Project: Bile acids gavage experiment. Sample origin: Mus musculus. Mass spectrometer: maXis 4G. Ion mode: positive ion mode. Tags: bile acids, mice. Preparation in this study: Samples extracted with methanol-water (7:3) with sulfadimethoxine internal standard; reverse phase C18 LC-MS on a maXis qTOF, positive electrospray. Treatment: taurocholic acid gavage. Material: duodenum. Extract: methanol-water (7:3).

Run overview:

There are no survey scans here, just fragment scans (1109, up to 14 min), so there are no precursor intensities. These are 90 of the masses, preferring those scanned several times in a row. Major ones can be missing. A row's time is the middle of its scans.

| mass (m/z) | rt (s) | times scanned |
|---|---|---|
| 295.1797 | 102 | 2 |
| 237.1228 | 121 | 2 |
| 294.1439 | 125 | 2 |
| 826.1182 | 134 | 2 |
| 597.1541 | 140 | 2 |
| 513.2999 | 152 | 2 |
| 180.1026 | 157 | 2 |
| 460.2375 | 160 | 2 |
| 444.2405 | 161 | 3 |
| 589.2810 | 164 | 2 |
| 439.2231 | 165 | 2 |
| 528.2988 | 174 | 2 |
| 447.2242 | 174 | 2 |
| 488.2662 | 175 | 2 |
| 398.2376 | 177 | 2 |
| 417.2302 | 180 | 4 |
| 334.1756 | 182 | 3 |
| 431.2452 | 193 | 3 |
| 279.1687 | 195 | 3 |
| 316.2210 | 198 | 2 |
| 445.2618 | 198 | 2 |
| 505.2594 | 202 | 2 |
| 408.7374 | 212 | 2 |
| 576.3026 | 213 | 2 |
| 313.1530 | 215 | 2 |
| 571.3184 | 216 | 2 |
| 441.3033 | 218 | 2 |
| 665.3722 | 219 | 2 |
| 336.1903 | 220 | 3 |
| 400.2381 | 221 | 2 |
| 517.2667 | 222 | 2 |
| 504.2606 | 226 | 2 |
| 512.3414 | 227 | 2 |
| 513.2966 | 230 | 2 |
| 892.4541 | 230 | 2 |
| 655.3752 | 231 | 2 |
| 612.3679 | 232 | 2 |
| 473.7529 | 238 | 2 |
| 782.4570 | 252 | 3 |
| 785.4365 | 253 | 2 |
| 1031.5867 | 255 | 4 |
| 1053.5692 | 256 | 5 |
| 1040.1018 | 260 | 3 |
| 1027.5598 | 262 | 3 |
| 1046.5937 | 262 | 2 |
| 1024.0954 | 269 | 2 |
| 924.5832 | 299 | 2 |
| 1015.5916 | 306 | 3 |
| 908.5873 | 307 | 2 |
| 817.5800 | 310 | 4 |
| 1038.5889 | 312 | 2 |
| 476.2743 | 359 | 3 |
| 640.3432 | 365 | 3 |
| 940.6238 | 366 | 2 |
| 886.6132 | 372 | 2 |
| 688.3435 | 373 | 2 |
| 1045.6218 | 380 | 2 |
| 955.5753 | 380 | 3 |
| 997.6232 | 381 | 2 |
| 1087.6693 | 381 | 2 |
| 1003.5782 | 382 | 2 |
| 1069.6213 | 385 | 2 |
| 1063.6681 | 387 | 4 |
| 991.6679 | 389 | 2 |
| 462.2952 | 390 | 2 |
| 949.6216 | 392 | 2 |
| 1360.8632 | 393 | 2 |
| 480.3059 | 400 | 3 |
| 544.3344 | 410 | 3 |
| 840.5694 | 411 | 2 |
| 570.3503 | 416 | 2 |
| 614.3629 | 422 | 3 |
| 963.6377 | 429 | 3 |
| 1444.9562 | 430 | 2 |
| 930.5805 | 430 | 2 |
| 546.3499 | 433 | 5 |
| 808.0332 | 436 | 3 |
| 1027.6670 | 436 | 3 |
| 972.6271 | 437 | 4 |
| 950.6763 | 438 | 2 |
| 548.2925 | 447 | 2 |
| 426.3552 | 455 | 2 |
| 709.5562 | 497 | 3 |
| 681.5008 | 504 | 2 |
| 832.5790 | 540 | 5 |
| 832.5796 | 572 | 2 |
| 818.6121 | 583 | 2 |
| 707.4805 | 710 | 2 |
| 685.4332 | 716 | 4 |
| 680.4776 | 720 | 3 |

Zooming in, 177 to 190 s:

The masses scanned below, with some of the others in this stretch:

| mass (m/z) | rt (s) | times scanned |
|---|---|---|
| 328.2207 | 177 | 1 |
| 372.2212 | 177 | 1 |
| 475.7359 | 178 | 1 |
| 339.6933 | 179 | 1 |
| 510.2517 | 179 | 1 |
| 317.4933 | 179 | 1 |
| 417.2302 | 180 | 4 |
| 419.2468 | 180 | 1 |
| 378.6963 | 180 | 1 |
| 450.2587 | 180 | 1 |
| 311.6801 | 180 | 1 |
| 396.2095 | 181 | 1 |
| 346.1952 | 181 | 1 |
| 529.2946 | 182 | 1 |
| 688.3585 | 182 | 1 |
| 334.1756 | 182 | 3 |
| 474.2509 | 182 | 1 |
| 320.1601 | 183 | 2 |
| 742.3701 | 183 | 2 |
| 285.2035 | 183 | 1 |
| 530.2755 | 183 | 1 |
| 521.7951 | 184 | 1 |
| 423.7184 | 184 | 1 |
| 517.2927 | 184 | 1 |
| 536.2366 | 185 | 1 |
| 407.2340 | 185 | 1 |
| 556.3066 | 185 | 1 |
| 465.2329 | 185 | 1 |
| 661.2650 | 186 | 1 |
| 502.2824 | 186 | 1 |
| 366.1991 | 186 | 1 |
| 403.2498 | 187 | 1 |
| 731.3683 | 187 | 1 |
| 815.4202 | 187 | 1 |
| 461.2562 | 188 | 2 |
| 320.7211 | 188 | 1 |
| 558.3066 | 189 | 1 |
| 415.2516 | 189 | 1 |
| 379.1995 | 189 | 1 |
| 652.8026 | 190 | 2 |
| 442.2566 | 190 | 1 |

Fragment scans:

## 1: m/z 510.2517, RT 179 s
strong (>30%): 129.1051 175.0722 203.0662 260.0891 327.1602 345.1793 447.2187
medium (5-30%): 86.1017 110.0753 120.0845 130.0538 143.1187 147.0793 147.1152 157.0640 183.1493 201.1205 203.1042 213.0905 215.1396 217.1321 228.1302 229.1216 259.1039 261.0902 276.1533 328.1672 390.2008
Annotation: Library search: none. No formula scored well. By mass alone: 143.1187 C7H15N2O+.

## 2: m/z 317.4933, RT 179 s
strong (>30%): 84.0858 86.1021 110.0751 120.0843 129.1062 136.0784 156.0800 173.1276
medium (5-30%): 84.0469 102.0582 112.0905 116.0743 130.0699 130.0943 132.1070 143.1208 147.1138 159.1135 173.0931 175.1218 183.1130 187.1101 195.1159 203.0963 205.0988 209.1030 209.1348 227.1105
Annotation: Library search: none. No formula scored well.

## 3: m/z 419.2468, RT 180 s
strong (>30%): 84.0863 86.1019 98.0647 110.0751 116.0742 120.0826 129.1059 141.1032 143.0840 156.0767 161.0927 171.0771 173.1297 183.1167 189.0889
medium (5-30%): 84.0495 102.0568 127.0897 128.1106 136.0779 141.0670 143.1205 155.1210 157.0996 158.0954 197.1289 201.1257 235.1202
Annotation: Tentative composition C18H35N4O7+. Much of the strong signal is not assigned to this ion.

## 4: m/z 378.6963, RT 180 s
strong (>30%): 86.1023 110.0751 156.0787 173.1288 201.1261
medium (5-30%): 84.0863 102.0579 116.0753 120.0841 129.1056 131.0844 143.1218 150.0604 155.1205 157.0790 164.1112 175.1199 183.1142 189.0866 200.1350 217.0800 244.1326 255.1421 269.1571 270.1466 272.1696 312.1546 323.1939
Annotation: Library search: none. No formula scored well. By mass alone: 173.1288 C8H17N2O2+.

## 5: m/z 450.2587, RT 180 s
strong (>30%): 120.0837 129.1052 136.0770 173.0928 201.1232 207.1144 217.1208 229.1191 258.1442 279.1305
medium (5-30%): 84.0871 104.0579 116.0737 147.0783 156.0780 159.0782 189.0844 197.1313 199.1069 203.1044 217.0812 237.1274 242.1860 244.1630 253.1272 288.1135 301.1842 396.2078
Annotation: Tentative composition C21H41NO7P+. This spectrum alone may not be enough to confirm it.

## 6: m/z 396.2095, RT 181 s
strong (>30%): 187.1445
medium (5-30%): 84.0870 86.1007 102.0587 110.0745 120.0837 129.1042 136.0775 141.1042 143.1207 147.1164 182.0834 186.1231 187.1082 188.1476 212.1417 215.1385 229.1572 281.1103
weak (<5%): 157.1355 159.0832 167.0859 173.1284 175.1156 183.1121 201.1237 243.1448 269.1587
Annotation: Tentative composition C19H30N3O6+.
Peaks: 147.1164 C11H15+ | 167.0859 C13H11+ | 173.1284 C8H17N2O2+ | 183.1121 C9H15N2O2+ | 186.1231 C8H16N3O2+ | 187.1082 C8H15N2O3+ | 187.1445 C9H19N2O2+ | 201.1237 C9H17N2O3+ | 215.1385 C10H19N2O3+
Ranked candidates for C19H29N3O6 [M+H]+: Thr-Ile-Tyr, CCC(C)C(NC(=O)C(N)C(C)O)C(=O)NC(Cc1ccc(O)cc1)C(=O)O (0.15) | Ile-Thr-Tyr, CCC(C)C(N)C(=O)NC(C(=O)NC(Cc1ccc(O)cc1)C(=O)O)C(C)O (0.03) | Leu-Thr-Tyr, CC(C)CC(N)C(=O)NC(C(=O)NC(Cc1ccc(O)cc1)C(=O)O)C(C)O (0.03) | none of these (0.79)

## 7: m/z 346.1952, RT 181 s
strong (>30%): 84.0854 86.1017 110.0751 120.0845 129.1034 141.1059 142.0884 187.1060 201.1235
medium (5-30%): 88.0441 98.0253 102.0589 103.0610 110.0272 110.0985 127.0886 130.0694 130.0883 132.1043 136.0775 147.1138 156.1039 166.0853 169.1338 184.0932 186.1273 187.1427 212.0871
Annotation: Tentative composition C15H28N3O6+. This scan alone may not settle the call. Much of the strong signal is not assigned to this ion.

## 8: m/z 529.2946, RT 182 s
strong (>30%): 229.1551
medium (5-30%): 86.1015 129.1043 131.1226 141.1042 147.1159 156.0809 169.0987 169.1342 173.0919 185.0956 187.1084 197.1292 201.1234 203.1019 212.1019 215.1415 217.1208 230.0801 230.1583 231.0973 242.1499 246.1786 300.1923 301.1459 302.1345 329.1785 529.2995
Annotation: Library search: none. No formula scored well. By mass alone: 173.0919 C7H13N2O3+, 169.1342 C9H17N2O+, 156.0809 C11H10N+.

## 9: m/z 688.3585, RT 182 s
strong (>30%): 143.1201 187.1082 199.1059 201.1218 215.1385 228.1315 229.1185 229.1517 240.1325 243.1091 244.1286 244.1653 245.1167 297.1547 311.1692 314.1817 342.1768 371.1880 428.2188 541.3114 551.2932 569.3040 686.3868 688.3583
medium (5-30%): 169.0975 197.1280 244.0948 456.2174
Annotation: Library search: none. No formula scored well. By mass alone: 169.0975 C8H13N2O2+.

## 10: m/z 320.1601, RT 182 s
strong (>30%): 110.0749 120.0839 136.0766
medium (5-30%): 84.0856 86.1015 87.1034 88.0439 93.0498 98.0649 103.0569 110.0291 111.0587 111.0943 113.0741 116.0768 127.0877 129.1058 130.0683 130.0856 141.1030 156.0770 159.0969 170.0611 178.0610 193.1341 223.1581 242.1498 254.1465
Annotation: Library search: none. No formula scored well. By mass alone: 141.1030 C7H13N2O+, 136.0766 C8H10NO+. Often a marker: 136.0766 (tyrosine immonium); isomers are possible.

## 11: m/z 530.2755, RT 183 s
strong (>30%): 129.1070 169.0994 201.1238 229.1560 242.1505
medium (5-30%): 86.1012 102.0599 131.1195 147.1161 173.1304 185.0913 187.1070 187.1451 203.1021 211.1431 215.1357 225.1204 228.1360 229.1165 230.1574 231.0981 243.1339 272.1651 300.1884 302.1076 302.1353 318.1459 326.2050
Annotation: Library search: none. No formula scored well. By mass alone: 147.1161 C11H15+.

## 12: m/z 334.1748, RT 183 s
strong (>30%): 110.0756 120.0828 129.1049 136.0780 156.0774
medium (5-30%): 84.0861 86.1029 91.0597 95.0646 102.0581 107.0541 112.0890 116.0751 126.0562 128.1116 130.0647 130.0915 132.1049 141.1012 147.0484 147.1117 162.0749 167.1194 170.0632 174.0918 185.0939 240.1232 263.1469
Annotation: Tentative composition C17H24N3O4+. Another ion of the same compound would help confirm this. Much of the strong signal is not assigned to this ion.

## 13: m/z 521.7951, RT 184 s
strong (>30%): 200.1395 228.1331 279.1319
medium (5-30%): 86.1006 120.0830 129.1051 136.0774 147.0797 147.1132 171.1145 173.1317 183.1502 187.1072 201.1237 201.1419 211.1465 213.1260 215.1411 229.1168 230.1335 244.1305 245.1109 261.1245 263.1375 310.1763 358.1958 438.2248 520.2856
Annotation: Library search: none. No formula scored well. By mass alone: 173.1317 C13H17+, 147.1132 C6H15N2O2+.

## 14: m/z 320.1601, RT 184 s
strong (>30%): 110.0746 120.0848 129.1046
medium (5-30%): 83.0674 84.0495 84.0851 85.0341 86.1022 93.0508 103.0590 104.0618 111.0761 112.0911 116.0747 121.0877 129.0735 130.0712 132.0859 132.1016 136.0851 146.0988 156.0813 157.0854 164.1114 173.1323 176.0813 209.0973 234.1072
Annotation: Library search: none. No formula scored well. By mass alone: 173.1323 C13H17+, 156.0813 C11H10N+.

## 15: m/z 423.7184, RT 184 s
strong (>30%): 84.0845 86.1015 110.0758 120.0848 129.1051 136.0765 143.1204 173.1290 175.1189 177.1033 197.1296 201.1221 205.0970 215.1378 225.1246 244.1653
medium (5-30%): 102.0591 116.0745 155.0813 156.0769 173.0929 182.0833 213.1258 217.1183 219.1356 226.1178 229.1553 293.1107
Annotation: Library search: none. No formula scored well. By mass alone: 156.0769 C6H10N3O2+, 136.0765 C8H10NO+. Often a marker: 136.0765 (tyrosine immonium); isomers are possible.

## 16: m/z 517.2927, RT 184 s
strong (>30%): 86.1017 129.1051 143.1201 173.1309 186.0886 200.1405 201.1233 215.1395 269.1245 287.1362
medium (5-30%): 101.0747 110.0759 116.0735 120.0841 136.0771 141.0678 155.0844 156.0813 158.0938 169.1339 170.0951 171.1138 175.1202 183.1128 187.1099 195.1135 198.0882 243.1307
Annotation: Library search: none. No formula scored well. By mass alone: 169.1339 C9H17N2O+, 156.0813 C11H10N+.

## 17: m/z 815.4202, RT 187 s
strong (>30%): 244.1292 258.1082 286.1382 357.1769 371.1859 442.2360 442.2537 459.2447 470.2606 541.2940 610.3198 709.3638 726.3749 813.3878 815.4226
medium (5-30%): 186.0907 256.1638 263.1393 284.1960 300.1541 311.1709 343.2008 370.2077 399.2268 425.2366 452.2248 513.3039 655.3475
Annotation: Tentative composition C34H59N10O13+.
Peaks: 186.0907 C12H12NO+ | 244.1292 C10H18N3O4+ | 258.1082 C10H16N3O5+ | 263.1393 C14H19N2O3+ | 284.1960 C14H26N3O3+ | 709.3638 C30H49N10O10+ | 726.3749 C31H52N9O11+ (C3H7NO2 lost) | 815.4226 C34H59N10O13+ (precursor)

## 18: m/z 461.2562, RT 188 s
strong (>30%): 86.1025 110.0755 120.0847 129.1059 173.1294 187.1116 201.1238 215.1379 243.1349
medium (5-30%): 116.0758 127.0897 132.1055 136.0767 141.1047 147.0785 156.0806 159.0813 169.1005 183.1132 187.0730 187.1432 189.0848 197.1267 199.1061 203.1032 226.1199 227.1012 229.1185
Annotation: Tentative composition C20H37N4O8+. This scan alone may not settle the call.
Peaks: 136.0767 C8H10NO+ | 147.0785 C8H9N3+• | 156.0806 C11H10N+ | 159.0813 C11H11O+ | 169.1005 C13H13+ | 173.1294 C8H17N2O2+ | 183.1132 C9H15N2O2+ | 187.1116 C13H15O+ | 187.1432 C9H19N2O2+ | 201.1238 C9H17N2O3+ | 203.1032 C8H15N2O4+ | 229.1185 C10H17N2O4+ | 243.1349 C11H19N2O4+

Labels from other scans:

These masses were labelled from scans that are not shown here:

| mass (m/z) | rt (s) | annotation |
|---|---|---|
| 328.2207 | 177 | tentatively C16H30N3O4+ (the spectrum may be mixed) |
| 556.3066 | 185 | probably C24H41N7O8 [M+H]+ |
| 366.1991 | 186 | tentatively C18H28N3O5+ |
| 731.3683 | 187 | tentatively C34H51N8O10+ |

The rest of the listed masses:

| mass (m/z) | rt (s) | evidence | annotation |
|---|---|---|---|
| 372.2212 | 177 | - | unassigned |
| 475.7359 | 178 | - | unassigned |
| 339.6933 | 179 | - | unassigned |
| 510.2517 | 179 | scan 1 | unassigned |
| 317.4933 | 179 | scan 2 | unassigned |
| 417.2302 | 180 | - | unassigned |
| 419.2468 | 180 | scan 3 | tentatively C18H35N4O7+ (the spectrum may be mixed) |
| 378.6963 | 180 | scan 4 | unassigned |
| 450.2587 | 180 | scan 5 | tentatively C21H41NO7P+ |
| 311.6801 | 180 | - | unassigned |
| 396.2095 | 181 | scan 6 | tentatively C19H30N3O6+ |
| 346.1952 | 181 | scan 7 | tentatively C15H28N3O6+ (the spectrum may be mixed) |
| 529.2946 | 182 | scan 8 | unassigned |
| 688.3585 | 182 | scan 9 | unassigned |
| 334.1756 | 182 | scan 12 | tentatively C17H24N3O4+ (the spectrum may be mixed) |
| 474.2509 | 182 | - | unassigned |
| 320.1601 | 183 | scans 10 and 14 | unassigned |
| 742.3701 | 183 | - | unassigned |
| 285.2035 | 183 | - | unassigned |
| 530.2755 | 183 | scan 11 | unassigned |
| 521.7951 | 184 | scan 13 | unassigned |
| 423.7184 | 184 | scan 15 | unassigned |
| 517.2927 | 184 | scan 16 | unassigned |
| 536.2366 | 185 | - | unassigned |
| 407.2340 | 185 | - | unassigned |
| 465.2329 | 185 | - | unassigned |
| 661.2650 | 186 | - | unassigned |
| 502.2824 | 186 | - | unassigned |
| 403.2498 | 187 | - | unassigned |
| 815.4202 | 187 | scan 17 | tentatively C34H59N10O13+ |
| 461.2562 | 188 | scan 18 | tentatively C20H37N4O8+ |
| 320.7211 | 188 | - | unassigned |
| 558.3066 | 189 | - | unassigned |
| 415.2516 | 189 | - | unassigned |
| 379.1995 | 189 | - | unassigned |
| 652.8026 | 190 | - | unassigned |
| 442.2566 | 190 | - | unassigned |